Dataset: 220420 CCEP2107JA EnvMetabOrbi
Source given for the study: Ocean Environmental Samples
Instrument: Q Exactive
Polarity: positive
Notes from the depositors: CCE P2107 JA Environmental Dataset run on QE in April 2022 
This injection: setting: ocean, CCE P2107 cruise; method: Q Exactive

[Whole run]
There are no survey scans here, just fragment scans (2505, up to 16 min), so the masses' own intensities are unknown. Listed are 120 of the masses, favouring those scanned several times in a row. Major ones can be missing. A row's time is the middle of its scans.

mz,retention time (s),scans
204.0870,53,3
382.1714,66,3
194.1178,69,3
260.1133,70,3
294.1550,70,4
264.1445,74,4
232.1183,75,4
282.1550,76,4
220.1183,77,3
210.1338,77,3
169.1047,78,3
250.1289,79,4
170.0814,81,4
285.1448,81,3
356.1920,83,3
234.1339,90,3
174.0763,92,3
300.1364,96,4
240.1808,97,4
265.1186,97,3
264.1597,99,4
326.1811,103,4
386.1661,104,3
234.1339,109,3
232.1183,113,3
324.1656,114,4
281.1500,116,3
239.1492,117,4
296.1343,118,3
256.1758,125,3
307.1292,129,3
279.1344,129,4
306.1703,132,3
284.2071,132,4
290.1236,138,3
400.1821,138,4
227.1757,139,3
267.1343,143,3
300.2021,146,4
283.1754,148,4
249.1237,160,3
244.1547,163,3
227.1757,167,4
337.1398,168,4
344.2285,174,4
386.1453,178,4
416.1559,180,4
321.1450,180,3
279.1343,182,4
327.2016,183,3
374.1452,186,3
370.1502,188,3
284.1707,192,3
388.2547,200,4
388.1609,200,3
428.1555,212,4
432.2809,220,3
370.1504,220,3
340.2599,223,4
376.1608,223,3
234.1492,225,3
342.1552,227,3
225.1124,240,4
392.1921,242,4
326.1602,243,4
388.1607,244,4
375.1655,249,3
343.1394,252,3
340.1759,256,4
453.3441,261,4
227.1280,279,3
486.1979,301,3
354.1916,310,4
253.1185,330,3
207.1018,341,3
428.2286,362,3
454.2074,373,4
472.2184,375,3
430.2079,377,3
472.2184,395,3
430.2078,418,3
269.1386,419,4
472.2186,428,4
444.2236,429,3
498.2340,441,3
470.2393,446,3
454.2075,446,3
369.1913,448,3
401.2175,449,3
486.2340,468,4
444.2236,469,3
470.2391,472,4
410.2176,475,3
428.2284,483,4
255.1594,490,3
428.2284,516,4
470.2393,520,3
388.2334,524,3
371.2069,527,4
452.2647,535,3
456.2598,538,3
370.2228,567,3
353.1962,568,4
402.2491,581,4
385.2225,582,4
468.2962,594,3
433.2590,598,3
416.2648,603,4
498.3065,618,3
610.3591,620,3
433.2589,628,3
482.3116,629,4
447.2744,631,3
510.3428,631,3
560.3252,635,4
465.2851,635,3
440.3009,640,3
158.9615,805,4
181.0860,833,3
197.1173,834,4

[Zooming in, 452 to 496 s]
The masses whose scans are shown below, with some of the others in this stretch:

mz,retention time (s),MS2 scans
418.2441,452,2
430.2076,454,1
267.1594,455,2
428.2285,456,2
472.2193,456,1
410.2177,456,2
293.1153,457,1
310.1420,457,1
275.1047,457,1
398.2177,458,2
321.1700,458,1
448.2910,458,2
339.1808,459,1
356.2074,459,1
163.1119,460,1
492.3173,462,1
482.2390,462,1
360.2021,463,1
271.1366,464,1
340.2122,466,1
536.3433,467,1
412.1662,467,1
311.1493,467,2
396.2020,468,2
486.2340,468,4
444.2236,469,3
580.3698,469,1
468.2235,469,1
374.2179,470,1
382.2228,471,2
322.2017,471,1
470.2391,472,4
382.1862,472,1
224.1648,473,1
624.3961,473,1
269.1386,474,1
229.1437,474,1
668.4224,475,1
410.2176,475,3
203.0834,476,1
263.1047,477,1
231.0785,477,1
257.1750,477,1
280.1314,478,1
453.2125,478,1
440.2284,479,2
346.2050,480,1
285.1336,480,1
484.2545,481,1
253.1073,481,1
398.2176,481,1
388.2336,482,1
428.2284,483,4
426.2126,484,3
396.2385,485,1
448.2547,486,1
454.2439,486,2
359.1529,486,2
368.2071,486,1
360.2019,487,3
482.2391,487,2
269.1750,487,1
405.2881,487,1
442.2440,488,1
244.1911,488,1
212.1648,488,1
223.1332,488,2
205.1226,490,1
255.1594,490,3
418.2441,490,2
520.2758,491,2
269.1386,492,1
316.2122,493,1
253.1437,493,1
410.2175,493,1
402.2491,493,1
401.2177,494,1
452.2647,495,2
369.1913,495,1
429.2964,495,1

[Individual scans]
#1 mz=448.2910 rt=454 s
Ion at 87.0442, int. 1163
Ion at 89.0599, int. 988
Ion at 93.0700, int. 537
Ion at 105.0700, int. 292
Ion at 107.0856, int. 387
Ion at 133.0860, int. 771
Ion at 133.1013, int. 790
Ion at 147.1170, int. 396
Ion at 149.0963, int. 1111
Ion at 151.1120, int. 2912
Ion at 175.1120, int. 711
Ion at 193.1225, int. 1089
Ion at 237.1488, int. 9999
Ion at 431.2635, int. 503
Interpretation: Likely formula C22H38O8 ([M+NH4]+, ion C22H42NO8+).
Fragment ions: 431.2635 C22H39O8+ (NH3 lost); 237.1488 C14H21O3+; 193.1225 C12H17O2+; 175.1120 C12H15O+; 151.1120 C10H15O+; 149.0963 C10H13O+; 133.1013 C10H13+; 133.0860 C6H13O3+; 93.0700 C7H9+; 89.0599 C4H9O2+; 87.0442 C4H7O2+
Candidates for C22H38O8 [M+NH4]+, with the chance of each: CCC=CCC1C(=O)CCC1CC(=O)OCCOCCOCCOCCOCCO (in silico) 13%; not listed 87%

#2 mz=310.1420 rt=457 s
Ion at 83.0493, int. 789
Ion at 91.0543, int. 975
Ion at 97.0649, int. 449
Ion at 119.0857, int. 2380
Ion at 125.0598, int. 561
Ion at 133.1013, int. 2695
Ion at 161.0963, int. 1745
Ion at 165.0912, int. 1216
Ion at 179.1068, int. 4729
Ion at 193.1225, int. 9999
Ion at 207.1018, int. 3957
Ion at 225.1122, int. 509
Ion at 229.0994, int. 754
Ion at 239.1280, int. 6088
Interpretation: Ion formula C13H25ClNO5+; adduct and structure open.
Fragment ions: 229.0994 C12H18ClO2+; 193.1225 C12H17O2+; 179.1068 C11H15O2+; 165.0912 C10H13O2+; 161.0963 C11H13O+; 133.1013 C10H13+; 125.0598 C7H9O2+; 119.0857 C9H11+; 97.0649 C6H9O+; 91.0543 C7H7+; 83.0493 C5H7O+

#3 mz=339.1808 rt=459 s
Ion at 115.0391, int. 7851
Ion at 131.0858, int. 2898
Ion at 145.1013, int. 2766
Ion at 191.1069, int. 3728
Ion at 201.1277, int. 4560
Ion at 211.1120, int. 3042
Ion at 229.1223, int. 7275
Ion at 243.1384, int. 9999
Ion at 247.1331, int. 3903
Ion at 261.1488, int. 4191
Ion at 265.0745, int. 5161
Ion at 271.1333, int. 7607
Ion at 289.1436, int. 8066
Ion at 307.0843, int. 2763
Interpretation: Ion formula C18H27O6+; adduct and structure open.
Fragment ions: 289.1436 C17H21O4+; 271.1333 C17H19O3+; 261.1488 C16H21O3+ (C2H6O3 lost); 247.1331 C15H19O3+ (C3H8O3 lost); 243.1384 C16H19O2+; 229.1223 C15H17O2+; 211.1120 C15H15O+; 201.1277 C14H17O+; 191.1069 C12H15O2+; 145.1013 C11H13+; 131.0858 C10H11+; 115.0391 C5H7O3+

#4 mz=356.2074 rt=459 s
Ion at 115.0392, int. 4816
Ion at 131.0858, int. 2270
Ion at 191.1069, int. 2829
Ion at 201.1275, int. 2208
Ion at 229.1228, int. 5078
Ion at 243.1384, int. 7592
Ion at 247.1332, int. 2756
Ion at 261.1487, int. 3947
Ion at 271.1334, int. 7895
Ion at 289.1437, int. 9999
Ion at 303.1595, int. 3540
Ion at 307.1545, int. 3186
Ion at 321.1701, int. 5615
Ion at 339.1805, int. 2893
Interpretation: Likely formula C18H26O6 ([M+NH4]+, ion C18H30NO6+).
Fragment ions: 339.1805 C18H27O6+ (NH3 lost); 321.1701 C18H25O5+ (H2O + NH3 lost); 307.1545 C17H23O5+; 303.1595 C18H23O4+ (2 H2O + NH3 lost); 289.1437 C17H21O4+; 271.1334 C17H19O3+; 261.1487 C16H21O3+; 247.1332 C15H19O3+; 243.1384 C16H19O2+; 229.1228 C15H17O2+; 191.1069 C12H15O2+; 131.0858 C10H11+; 115.0392 C5H7O3+

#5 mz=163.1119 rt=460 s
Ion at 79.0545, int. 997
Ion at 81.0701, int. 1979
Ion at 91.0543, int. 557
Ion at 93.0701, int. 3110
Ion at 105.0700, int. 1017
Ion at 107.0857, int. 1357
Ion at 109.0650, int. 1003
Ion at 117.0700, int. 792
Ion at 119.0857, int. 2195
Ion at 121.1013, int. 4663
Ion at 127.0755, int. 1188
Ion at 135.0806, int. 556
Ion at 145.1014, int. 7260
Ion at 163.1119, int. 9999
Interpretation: Ion formula C11H15O+; adduct and structure open.
Fragment ions: 163.1119 C11H15O+ (precursor); 145.1014 C11H13+ (H2O lost); 135.0806 C9H11O+ (C2H4 lost); 121.1013 C9H13+ (C2H2O lost); 119.0857 C9H11+ (C2H4O lost); 117.0700 C9H9+ (C2H6O lost); 109.0650 C7H9O+ (C4H6 lost); 107.0857 C8H11+ (C3H4O lost); 105.0700 C8H9+ (C3H6O lost); 93.0701 C7H9+ (C4H6O lost); 91.0543 C7H7+ (C4H8O lost); 81.0701 C6H9+ (C5H6O lost); 79.0545 C6H7+ (C5H8O lost)

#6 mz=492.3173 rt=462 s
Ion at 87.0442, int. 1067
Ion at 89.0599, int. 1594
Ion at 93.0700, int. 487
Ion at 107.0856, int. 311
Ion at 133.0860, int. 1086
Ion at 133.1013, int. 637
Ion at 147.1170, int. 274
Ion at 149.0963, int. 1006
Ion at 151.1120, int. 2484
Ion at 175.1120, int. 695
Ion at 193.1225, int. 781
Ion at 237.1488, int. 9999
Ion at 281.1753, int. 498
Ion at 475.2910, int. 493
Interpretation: Likely formula C24H42O9 ([M+NH4]+, ion C24H46NO9+).
Fragment ions: 475.2910 C24H43O9+ (NH3 lost); 237.1488 C14H21O3+; 193.1225 C12H17O2+; 175.1120 C12H15O+; 151.1120 C10H15O+; 149.0963 C10H13O+; 133.1013 C10H13+; 133.0860 C6H13O3+; 93.0700 C7H9+; 89.0599 C4H9O2+; 87.0442 C4H7O2+
Candidates for C24H42O9 [M+NH4]+, with the chance of each: CCC=CCC1C(=O)CCC1CC(=O)OCCOCCOCCOCCOCCOCCO (in silico) 16%; not listed 84%

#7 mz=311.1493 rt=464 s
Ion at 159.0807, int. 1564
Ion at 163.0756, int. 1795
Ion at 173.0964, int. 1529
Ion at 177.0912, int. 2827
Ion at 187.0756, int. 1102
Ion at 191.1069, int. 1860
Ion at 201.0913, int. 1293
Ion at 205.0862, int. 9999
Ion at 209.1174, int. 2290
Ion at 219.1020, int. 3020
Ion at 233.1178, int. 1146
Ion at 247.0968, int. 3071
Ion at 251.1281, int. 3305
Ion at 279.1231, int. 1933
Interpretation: Ion formula C16H23O6+; adduct and structure open.
Fragment ions: 279.1231 C15H19O5+ (CH4O lost); 251.1281 C14H19O4+ (C2H4O2 lost); 247.0968 C14H15O4+; 233.1178 C14H17O3+ (C2H6O3 lost); 219.1020 C13H15O3+ (C3H8O3 lost); 209.1174 C12H17O3+; 205.0862 C12H13O3+; 201.0913 C13H13O2+; 191.1069 C12H15O2+; 177.0912 C11H13O2+; 173.0964 C12H13O+; 163.0756 C10H11O2+; 159.0807 C11H11O+

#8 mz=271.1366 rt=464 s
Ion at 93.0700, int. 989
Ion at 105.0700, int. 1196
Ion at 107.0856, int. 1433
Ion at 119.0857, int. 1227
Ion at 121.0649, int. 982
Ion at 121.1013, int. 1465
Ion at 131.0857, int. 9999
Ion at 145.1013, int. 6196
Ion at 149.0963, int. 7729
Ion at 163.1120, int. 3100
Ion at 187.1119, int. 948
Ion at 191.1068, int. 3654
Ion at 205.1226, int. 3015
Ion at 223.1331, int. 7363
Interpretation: Best ion formula, uncertain: C14H23O3S+.
Fragment ions: 223.1331 C13H19O3+ (CH4S lost); 205.1226 C13H17O2+; 191.1068 C12H15O2+; 187.1119 C13H15O+; 163.1120 C11H15O+; 149.0963 C10H13O+; 145.1013 C11H13+; 131.0857 C10H11+; 121.1013 C9H13+; 121.0649 C8H9O+; 119.0857 C9H11+; 107.0856 C8H11+; 105.0700 C8H9+; 93.0700 C7H9+

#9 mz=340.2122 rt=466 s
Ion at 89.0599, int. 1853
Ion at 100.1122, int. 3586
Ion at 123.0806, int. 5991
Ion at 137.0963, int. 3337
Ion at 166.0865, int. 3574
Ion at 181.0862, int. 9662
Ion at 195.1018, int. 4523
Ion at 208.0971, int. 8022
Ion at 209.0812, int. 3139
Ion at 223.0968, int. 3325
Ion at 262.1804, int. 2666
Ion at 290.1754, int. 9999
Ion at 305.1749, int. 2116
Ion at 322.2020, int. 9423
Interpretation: Ion formula C18H30NO5+; adduct and structure open.
Fragment ions: 322.2020 C18H28NO4+ (H2O lost); 305.1749 C18H25O4+ (H2O + NH3 lost); 290.1754 C17H24NO3+; 262.1804 C16H24NO2+ (C2H6O3 lost); 223.0968 C12H15O4+; 209.0812 C11H13O4+; 208.0971 C11H14NO3+; 195.1018 C11H15O3+; 181.0862 C10H13O3+; 166.0865 C9H12NO2+; 137.0963 C9H13O+; 123.0806 C8H11O+; 100.1122 C6H14N+

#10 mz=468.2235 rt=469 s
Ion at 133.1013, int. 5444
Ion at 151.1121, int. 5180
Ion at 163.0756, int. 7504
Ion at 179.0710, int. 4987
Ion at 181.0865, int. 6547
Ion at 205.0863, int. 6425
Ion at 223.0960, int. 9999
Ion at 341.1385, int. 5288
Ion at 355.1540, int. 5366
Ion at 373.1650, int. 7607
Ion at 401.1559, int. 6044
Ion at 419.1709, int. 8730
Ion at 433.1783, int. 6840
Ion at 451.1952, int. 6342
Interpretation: Ion formula C23H34NO9+; adduct and structure open.
Fragment ions: 419.1709 C22H27O8+; 373.1650 C21H25O6+; 355.1540 C21H23O5+; 341.1385 C20H21O5+; 223.0960 C12H15O4+; 205.0863 C12H13O3+; 181.0865 C10H13O3+; 179.0710 C10H11O3+; 163.0756 C10H11O2+; 151.1121 C10H15O+; 133.1013 C10H13+

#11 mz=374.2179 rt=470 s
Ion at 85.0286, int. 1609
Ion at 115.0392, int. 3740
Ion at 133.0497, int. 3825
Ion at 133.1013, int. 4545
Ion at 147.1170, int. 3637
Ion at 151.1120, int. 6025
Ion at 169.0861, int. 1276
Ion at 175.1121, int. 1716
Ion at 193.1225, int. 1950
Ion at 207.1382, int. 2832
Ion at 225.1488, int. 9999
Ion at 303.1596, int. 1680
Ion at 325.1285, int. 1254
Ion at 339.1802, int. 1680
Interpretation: Best ion formula, uncertain: C18H32NO7+.
Fragment ions: 339.1802 C18H27O6+ (H2O + NH3 lost); 303.1596 C18H23O4+; 225.1488 C13H21O3+; 207.1382 C13H19O2+; 193.1225 C12H17O2+; 175.1121 C12H15O+; 169.0861 C9H13O3+; 151.1120 C10H15O+; 147.1170 C11H15+; 133.1013 C10H13+; 133.0497 C5H9O4+; 115.0392 C5H7O3+; 85.0286 C4H5O2+

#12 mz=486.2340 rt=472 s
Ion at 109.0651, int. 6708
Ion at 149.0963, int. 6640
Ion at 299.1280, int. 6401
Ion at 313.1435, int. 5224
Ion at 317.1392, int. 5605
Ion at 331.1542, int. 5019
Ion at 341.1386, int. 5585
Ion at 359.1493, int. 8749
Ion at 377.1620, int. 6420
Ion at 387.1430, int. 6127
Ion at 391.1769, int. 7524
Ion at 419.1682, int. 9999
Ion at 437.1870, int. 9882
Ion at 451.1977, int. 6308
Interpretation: Likely formula C23H32O10 ([M+NH4]+, ion C23H36NO10+).
Fragment ions: 451.1977 C23H31O9+ (H2O + NH3 lost); 359.1493 C20H23O6+; 341.1386 C20H21O5+; 149.0963 C10H13O+; 109.0651 C7H9O+

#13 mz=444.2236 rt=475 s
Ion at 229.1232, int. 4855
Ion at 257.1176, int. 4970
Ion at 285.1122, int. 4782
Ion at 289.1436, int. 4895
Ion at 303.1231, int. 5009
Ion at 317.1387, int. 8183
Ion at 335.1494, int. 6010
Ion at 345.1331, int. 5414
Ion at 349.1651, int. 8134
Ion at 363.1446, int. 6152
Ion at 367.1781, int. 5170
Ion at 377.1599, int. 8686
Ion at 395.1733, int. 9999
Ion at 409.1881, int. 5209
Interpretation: Likely formula C21H30O9 ([M+NH4]+, ion C21H34NO9+).
Fragment ions: 377.1599 C20H25O7+; 363.1446 C19H23O7+; 349.1651 C19H25O6+; 345.1331 C19H21O6+; 335.1494 C18H23O6+; 317.1387 C18H21O5+; 229.1232 C15H17O2+

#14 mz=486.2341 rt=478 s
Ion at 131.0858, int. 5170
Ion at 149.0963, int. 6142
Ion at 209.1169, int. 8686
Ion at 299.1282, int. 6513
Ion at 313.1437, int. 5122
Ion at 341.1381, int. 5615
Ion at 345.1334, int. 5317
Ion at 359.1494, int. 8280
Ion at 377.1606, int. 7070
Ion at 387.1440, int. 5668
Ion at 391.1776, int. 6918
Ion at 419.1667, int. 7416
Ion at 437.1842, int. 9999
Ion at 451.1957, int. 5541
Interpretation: Likely formula C23H32O10 ([M+NH4]+, ion C23H36NO10+).
Fragment ions: 451.1957 C23H31O9+ (H2O + NH3 lost); 387.1440 C21H23O7+; 377.1606 C20H25O7+; 359.1494 C20H23O6+; 341.1381 C20H21O5+; 209.1169 C12H17O3+; 149.0963 C10H13O+; 131.0858 C10H11+

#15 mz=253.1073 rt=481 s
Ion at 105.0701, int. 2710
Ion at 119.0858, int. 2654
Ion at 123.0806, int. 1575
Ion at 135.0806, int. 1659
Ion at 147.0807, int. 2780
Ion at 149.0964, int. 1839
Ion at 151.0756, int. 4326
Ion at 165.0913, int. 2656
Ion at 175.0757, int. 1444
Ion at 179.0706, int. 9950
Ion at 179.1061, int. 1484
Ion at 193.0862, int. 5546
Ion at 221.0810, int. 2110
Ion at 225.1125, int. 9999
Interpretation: Ion formula C13H17O5+; adduct and structure open.
Fragment ions: 225.1125 C12H17O4+ (CO lost); 221.0810 C12H13O4+ (CH4O lost); 193.0862 C11H13O3+ (C2H4O2 lost); 179.1061 C11H15O2+ (C2H2O3 lost); 179.0706 C10H11O3+ (C3H6O2 lost); 175.0757 C11H11O2+ (C2H6O3 lost); 165.0913 C10H13O2+ (C3H4O3 lost); 151.0756 C9H11O2+; 149.0964 C10H13O+; 147.0807 C10H11O+; 135.0806 C9H11O+; 123.0806 C8H11O+; 119.0858 C9H11+; 105.0701 C8H9+

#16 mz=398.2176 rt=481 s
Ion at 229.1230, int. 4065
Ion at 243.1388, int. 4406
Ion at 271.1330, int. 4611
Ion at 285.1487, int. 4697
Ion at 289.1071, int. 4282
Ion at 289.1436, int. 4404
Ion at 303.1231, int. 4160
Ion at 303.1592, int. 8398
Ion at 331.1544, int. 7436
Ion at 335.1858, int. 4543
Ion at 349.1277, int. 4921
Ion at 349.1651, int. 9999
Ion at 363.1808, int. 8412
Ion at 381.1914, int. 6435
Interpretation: Likely formula C20H28O7 ([M+NH4]+, ion C20H32NO7+).
Fragment ions: 381.1914 C20H29O7+ (NH3 lost); 363.1808 C20H27O6+ (H2O + NH3 lost); 349.1651 C19H25O6+; 335.1858 C19H27O5+ (CH5NO2 lost); 331.1544 C19H23O5+; 303.1592 C18H23O4+; 303.1231 C17H19O5+; 289.1436 C17H21O4+; 285.1487 C18H21O3+; 271.1330 C17H19O3+

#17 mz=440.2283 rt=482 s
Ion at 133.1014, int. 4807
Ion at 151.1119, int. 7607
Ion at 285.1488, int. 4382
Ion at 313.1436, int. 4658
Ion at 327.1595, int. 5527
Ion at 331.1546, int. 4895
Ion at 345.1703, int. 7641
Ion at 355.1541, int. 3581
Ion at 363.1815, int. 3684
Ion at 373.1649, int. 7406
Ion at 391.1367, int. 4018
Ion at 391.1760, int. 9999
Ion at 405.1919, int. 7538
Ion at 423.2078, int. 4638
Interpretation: Likely formula C22H30O8 ([M+NH4]+, ion C22H34NO8+).
Fragment ions: 405.1919 C22H29O7+ (H2O + NH3 lost); 391.1760 C21H27O7+; 373.1649 C21H25O6+; 363.1815 C20H27O6+ (C2H7NO2 lost); 355.1541 C21H23O5+; 345.1703 C20H25O5+; 331.1546 C19H23O5+; 327.1595 C20H23O4+; 313.1436 C19H21O4+; 151.1119 C10H15O+; 133.1014 C10H13+

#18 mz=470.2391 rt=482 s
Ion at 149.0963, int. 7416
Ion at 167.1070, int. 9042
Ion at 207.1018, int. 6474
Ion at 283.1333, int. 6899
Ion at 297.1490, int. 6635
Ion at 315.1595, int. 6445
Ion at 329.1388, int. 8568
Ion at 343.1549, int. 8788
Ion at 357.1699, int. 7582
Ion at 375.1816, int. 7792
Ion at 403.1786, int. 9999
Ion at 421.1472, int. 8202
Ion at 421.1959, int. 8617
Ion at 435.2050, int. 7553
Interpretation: Likely formula C23H32O9 ([M+NH4]+, ion C23H36NO9+).
Fragment ions: 375.1816 C21H27O6+; 357.1699 C21H25O5+; 343.1549 C20H23O5+; 207.1018 C12H15O3+; 167.1070 C10H15O2+; 149.0963 C10H13O+

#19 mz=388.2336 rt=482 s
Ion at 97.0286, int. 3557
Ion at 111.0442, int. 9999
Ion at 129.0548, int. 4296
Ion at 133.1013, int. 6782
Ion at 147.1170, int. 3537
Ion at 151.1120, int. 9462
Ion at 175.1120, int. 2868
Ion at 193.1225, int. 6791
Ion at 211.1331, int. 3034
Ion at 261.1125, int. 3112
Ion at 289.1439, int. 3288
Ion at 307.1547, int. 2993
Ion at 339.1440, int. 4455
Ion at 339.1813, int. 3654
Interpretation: Likely formula C19H30O7 ([M+NH4]+, ion C19H34NO7+).
Fragment ions: 339.1813 C18H27O6+; 307.1547 C17H23O5+; 289.1439 C17H21O4+; 211.1331 C12H19O3+; 193.1225 C12H17O2+; 175.1120 C12H15O+; 151.1120 C10H15O+; 147.1170 C11H15+; 133.1013 C10H13+; 129.0548 C6H9O3+; 111.0442 C6H7O2+; 97.0286 C5H5O2+

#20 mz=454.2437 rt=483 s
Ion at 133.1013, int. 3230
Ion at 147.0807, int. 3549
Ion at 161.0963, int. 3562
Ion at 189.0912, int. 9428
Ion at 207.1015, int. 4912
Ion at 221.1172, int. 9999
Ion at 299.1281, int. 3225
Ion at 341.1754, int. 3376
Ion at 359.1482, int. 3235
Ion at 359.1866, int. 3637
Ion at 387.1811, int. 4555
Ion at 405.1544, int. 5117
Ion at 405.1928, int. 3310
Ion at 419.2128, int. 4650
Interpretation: Best ion formula, uncertain: C23H36NO8+.
Fragment ions: 387.1811 C22H27O6+; 359.1866 C21H27O5+; 341.1754 C21H25O4+; 221.1172 C13H17O3+; 207.1015 C12H15O3+; 189.0912 C12H13O2+; 161.0963 C11H13O+; 147.0807 C10H11O+; 133.1013 C10H13+

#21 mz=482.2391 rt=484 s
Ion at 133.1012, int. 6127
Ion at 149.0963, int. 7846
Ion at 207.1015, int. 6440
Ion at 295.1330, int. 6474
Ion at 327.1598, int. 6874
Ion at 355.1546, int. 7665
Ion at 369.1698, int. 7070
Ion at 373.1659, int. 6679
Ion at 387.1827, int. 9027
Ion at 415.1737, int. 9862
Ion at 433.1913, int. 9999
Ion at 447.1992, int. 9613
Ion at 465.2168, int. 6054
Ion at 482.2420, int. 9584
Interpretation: Likely formula C24H32O9 ([M+NH4]+, ion C24H36NO9+). A better scan would help confirm this.
Fragment ions: 482.2420 C24H36NO9+ (precursor); 373.1659 C21H25O6+; 369.1698 C22H25O5+; 355.1546 C21H23O5+; 207.1015 C12H15O3+; 149.0963 C10H13O+; 133.1012 C10H13+

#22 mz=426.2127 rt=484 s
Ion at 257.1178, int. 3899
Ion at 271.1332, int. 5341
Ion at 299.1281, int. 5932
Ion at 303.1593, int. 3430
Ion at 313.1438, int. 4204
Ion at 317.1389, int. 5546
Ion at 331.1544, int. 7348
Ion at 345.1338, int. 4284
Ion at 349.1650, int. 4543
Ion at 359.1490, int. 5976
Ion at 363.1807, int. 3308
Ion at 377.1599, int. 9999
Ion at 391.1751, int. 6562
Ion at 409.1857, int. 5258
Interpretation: Likely formula C21H28O8 ([M+NH4]+, ion C21H32NO8+).
Fragment ions: 409.1857 C21H29O8+ (NH3 lost); 391.1751 C21H27O7+ (H2O + NH3 lost); 377.1599 C20H25O7+; 363.1807 C20H27O6+ (CH5NO2 lost); 359.1490 C20H23O6+; 349.1650 C19H25O6+ (C2H7NO2 lost); 345.1338 C19H21O6+; 331.1544 C19H23O5+; 317.1389 C18H21O5+; 313.1438 C19H21O4+; 303.1593 C18H23O4+; 299.1281 C18H19O4+

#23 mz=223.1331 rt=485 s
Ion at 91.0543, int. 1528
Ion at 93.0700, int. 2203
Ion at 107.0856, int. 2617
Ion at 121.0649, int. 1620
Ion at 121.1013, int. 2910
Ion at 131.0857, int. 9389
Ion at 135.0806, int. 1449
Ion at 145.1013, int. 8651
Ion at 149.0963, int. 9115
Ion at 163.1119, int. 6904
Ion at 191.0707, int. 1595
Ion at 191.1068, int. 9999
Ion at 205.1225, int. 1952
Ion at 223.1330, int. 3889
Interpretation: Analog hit: Methyl jasmonate | CCC=CCC1C(=O)CCC1CC(=O)OC | [M+H]+ | delta -2.0157 | -H2. (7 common, 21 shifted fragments) That gives C13H18O3 ([M+H]+). Suggests two fewer hydrogens (one more ring or double bond). The formula is firmer than the structure.
Fragment ions: 223.1330 C13H19O3+ (precursor); 205.1225 C13H17O2+ (H2O lost); 191.1068 C12H15O2+ (CH4O lost); 163.1119 C11H15O+ (C2H4O2 lost); 149.0963 C10H13O+ (C3H6O2 lost); 145.1013 C11H13+ (C2H6O3 lost); 131.0857 C10H11+ (C3H8O3 lost); 121.1013 C9H13+; 121.0649 C8H9O+; 107.0856 C8H11+; 93.0700 C7H9+; 91.0543 C7H7+

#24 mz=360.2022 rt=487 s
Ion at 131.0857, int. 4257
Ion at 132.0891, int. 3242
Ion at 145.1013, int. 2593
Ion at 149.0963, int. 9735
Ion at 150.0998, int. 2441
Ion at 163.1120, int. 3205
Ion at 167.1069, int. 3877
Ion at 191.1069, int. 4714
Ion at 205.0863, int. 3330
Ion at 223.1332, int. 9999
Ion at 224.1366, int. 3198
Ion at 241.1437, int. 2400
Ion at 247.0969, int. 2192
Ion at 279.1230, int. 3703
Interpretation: Likely formula C17H26O7 ([M+NH4]+, ion C17H30NO7+).
Fragment ions: 279.1230 C15H19O5+; 247.0969 C14H15O4+; 241.1437 C13H21O4+; 223.1332 C13H19O3+; 191.1069 C12H15O2+; 167.1069 C10H15O2+; 163.1120 C11H15O+; 149.0963 C10H13O+; 145.1013 C11H13+; 131.0857 C10H11+

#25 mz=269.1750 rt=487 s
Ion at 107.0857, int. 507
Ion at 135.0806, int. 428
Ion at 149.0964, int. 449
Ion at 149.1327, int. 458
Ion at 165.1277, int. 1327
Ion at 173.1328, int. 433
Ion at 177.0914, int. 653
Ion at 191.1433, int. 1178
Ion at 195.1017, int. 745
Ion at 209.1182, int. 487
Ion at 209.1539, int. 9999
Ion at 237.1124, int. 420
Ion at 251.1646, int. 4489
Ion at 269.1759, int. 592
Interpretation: Ion formula C15H25O4+; adduct and structure open.
Fragment ions: 269.1759 C15H25O4+ (precursor); 251.1646 C15H23O3+ (H2O lost); 209.1539 C13H21O2+ (C2H4O2 lost); 209.1182 C12H17O3+ (C3H8O lost); 195.1017 C11H15O3+ (C4H10O lost); 191.1433 C13H19O+ (C2H6O3 lost); 173.1328 C13H17+; 165.1277 C11H17O+; 149.1327 C11H17+; 149.0964 C10H13O+; 135.0806 C9H11O+; 107.0857 C8H11+

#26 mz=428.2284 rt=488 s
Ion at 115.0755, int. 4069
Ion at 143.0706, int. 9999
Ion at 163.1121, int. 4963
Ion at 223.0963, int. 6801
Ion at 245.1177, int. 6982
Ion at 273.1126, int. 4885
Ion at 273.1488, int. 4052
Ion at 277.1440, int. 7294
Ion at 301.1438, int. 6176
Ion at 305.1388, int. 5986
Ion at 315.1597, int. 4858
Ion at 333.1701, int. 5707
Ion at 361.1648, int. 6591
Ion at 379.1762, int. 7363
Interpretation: Likely formula C21H30O8 ([M+NH4]+, ion C21H34NO8+).
Fragment ions: 379.1762 C20H27O7+; 361.1648 C20H25O6+; 333.1701 C19H25O5+; 315.1597 C19H23O4+; 301.1438 C18H21O4+; 277.1440 C16H21O4+; 223.0963 C12H15O4+; 163.1121 C11H15O+; 143.0706 C7H11O3+; 115.0755 C6H11O2+

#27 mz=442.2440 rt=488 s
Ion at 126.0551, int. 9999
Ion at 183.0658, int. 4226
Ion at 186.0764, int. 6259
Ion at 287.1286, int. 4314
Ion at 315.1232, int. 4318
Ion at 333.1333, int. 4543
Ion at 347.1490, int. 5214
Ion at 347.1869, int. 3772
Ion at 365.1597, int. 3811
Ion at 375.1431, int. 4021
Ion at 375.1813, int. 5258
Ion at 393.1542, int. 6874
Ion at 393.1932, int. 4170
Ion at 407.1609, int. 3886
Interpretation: Ion formula C22H36NO8+; adduct and structure open.
Fragment ions: 375.1813 C21H27O6+; 365.1597 C19H25O7+; 347.1490 C19H23O6+; 186.0764 C8H12NO4+; 183.0658 C9H11O4+

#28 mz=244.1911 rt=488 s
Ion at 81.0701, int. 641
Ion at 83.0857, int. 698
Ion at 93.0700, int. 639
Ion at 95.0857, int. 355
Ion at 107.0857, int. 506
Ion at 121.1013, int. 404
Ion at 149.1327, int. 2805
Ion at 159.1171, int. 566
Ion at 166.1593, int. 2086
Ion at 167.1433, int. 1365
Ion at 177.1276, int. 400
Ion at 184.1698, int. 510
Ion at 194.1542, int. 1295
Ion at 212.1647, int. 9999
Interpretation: Likely formula C13H25NO3 ([M+H]+, ion C13H26NO3+). Class: Fatty Acyls.
Fragment ions: 212.1647 C12H22NO2+ (CH4O lost); 194.1542 C12H20NO+; 184.1698 C11H22NO+ (C2H4O2 lost); 177.1276 C12H17O+; 167.1433 C11H19O+ (C2H7NO2 lost); 166.1593 C11H20N+ (C2H6O3 lost); 159.1171 C12H15+; 149.1327 C11H17+; 121.1013 C9H13+; 107.0857 C8H11+; 93.0700 C7H9+; 83.0857 C6H11+; 81.0701 C6H9+

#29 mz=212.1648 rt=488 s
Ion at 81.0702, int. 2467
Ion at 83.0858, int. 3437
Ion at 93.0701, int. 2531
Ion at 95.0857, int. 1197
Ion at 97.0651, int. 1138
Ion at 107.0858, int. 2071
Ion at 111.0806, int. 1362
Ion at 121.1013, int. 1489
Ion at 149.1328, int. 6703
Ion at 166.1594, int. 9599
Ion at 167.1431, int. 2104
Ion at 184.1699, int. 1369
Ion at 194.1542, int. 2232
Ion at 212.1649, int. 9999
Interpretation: Ion formula C12H22NO2+; adduct and structure open.
Fragment ions: 212.1649 C12H22NO2+ (precursor); 194.1542 C12H20NO+ (H2O lost); 184.1699 C11H22NO+ (CO lost); 167.1431 C11H19O+ (CH3NO lost); 166.1594 C11H20N+ (CH2O2 lost); 149.1328 C11H17+ (CH5NO2 lost); 121.1013 C9H13+ (C3H9NO2 lost); 111.0806 C7H11O+; 107.0858 C8H11+; 97.0651 C6H9O+; 95.0857 C7H11+; 93.0701 C7H9+; 83.0858 C6H11+; 81.0702 C6H9+

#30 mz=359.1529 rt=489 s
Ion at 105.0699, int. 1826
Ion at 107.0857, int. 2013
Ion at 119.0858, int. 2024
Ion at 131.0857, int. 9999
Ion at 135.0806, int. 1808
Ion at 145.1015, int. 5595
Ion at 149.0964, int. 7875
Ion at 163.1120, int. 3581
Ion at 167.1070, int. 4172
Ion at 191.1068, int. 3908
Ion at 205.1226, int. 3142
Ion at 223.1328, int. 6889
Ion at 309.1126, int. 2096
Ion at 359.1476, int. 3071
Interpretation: Likely formula C17H26O6S ([M+H]+, ion C17H27O6S+).
Fragment ions: 223.1328 C13H19O3+; 205.1226 C13H17O2+; 191.1068 C12H15O2+; 167.1070 C10H15O2+; 163.1120 C11H15O+; 149.0964 C10H13O+; 145.1015 C11H13+; 135.0806 C9H11O+; 131.0857 C10H11+; 119.0858 C9H11+; 107.0857 C8H11+; 105.0699 C8H9+

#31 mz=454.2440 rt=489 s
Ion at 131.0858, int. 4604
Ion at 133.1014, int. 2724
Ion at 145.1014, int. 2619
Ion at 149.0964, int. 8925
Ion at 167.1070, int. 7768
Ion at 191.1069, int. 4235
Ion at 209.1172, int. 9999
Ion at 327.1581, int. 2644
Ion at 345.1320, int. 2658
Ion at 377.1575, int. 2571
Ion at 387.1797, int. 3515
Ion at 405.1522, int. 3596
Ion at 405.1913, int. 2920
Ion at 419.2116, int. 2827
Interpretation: Likely formula C23H32O8 ([M+NH4]+, ion C23H36NO8+).
Fragment ions: 405.1913 C22H29O7+; 387.1797 C22H27O6+; 209.1172 C12H17O3+; 191.1069 C12H15O2+; 167.1070 C10H15O2+; 149.0964 C10H13O+; 145.1014 C11H13+; 133.1014 C10H13+; 131.0858 C10H11+

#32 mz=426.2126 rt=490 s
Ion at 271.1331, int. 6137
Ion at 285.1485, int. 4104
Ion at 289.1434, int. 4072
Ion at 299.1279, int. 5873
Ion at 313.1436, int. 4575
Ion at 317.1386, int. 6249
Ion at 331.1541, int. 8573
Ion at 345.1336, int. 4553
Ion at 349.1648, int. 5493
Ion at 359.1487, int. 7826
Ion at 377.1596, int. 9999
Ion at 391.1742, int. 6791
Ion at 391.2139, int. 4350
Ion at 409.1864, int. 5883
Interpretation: Likely formula C21H28O8 ([M+NH4]+, ion C21H32NO8+).
Fragment ions: 409.1864 C21H29O8+ (NH3 lost); 377.1596 C20H25O7+; 359.1487 C20H23O6+; 349.1648 C19H25O6+ (C2H7NO2 lost); 345.1336 C19H21O6+; 331.1541 C19H23O5+; 317.1386 C18H21O5+; 313.1436 C19H21O4+; 299.1279 C18H19O4+; 289.1434 C17H21O4+; 285.1485 C18H21O3+

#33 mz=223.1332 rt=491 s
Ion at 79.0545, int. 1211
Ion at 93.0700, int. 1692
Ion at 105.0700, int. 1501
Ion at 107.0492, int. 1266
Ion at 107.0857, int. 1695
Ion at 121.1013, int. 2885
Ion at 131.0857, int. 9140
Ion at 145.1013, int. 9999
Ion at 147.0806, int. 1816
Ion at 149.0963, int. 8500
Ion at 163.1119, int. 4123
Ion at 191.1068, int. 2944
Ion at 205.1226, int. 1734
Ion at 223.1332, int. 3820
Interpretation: Level 3: related to the [M+H]+ ion of Methyl jasmonate, CCC=CCC1C(=O)CCC1CC(=O)OC, with -H2 (-2.0157 Da). 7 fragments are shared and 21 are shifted. That gives C13H18O3 ([M+H]+). Suggests two fewer hydrogens (one more ring or double bond). Treat the relationship as a lead only.
Fragment ions: 223.1332 C13H19O3+ (precursor); 205.1226 C13H17O2+ (H2O lost); 191.1068 C12H15O2+ (CH4O lost); 163.1119 C11H15O+ (C2H4O2 lost); 149.0963 C10H13O+ (C3H6O2 lost); 147.0806 C10H11O+ (C3H8O2 lost); 145.1013 C11H13+ (C2H6O3 lost); 131.0857 C10H11+ (C3H8O3 lost); 121.1013 C9H13+; 107.0857 C8H11+; 107.0492 C7H7O+; 105.0700 C8H9+; 93.0700 C7H9+; 79.0545 C6H7+

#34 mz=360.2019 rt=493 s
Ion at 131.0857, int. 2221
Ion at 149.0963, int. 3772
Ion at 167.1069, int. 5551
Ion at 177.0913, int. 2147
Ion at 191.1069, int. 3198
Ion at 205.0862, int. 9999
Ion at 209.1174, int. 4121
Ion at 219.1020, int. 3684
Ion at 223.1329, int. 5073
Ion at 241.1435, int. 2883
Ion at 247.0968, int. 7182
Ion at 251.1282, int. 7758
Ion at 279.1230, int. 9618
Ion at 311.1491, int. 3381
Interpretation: Reads as calcium adduct ion (CaC12H33N4O4Na+).

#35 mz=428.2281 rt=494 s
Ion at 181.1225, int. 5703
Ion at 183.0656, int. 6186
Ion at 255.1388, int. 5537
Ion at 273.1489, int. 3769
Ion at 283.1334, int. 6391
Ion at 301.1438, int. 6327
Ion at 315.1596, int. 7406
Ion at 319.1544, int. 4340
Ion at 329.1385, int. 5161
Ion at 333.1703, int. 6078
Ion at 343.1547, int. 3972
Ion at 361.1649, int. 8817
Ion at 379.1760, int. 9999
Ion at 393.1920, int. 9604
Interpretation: Likely formula C21H30O8 ([M+NH4]+, ion C21H34NO8+).
Fragment ions: 393.1920 C21H29O7+ (H2O + NH3 lost); 379.1760 C20H27O7+; 361.1649 C20H25O6+; 343.1547 C20H23O5+; 333.1703 C19H25O5+; 329.1385 C19H21O5+; 319.1544 C18H23O5+; 315.1596 C19H23O4+; 301.1438 C18H21O4+; 283.1334 C18H19O3+; 183.0656 C9H11O4+; 181.1225 C11H17O2+

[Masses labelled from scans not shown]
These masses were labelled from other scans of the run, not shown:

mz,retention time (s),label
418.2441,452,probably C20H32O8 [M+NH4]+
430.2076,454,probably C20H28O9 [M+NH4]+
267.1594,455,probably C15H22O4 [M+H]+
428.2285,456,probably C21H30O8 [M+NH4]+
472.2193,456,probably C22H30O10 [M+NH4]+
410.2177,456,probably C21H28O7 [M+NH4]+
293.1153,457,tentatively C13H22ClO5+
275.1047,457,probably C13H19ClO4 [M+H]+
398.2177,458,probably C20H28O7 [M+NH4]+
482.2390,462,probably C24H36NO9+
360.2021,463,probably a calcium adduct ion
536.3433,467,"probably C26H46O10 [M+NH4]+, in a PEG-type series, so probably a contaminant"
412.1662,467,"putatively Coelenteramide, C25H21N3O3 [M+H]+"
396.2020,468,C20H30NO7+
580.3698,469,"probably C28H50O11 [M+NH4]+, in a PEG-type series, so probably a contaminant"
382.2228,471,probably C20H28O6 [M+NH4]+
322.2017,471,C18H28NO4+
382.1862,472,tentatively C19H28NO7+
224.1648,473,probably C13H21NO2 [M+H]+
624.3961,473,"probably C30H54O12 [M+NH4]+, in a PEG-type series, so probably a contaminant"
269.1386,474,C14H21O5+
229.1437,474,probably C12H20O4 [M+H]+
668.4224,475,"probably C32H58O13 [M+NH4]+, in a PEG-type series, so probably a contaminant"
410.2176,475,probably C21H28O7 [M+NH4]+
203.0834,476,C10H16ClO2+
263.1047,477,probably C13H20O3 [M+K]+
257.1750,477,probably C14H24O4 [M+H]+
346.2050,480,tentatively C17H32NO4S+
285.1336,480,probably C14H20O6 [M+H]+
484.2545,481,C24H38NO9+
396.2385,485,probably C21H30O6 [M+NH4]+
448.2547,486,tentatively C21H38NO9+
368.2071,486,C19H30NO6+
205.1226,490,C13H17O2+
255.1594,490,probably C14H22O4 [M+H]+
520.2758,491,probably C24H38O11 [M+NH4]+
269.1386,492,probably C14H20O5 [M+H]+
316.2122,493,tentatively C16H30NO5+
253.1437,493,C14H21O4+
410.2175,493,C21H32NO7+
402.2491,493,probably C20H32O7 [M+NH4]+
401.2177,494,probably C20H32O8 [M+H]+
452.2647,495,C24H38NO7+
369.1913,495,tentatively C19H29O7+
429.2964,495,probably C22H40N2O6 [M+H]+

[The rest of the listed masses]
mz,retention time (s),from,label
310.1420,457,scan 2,C13H25ClNO5+
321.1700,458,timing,probably [M+H-H2O]+ of the molecule that gives 356.2074 (C18H26O6)
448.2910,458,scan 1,"probably C22H38O8 [M+NH4]+, in a PEG-type series, so probably a contaminant"
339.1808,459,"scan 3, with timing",probably [M+H]+ of the molecule that gives 356.2074 (C18H26O6)
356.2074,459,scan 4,probably C18H26O6 [M+NH4]+
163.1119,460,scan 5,C11H15O+
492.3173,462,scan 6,"probably C24H42O9 [M+NH4]+, in a PEG-type series, so probably a contaminant"
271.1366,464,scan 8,tentatively C14H23O3S+
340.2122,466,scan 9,C18H30NO5+
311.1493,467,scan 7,C16H23O6+
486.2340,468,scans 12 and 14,probably C23H32O10 [M+NH4]+
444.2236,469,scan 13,probably C21H30O9 [M+NH4]+
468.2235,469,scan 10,C23H34NO9+
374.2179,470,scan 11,tentatively C18H32NO7+
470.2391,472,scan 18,probably C23H32O9 [M+NH4]+
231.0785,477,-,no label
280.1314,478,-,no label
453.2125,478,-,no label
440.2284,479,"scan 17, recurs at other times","probably C22H30O8 [M+NH4]+ (perhaps background, or a peak's tail)"
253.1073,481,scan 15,C13H17O5+
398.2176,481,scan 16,probably C20H28O7 [M+NH4]+
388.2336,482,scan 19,probably C19H30O7 [M+NH4]+
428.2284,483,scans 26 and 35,probably C21H30O8 [M+NH4]+
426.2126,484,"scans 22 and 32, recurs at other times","probably C21H28O8 [M+NH4]+ (perhaps background, or a peak's tail)"
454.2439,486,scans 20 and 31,probably C23H32O8 [M+NH4]+
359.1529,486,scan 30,probably C17H26O6S [M+H]+
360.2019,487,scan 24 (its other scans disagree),probably C17H26O7 [M+NH4]+
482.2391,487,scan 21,probably C24H32O9 [M+NH4]+
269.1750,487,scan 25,C15H25O4+
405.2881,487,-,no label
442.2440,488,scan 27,C22H36NO8+
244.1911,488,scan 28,probably C13H25NO3 [M+H]+
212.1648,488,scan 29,C12H22NO2+
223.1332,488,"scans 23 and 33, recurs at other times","probably C13H18O3 [M+H]+ (perhaps background, or a peak's tail)"
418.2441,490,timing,probably [M+NH4]+ of the molecule that gives 401.2177 (C20H32O8)

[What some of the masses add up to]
- At 459 s, 3 masses probably come from one molecule, C18H26O6: 356.2074 [M+NH4]+, 339.1808 [M+H]+ and 321.1700 [M+H-H2O]+.
- At 494 s, 2 masses probably come from one molecule, C20H32O8: 401.2177 [M+H]+ and 418.2441 [M+NH4]+.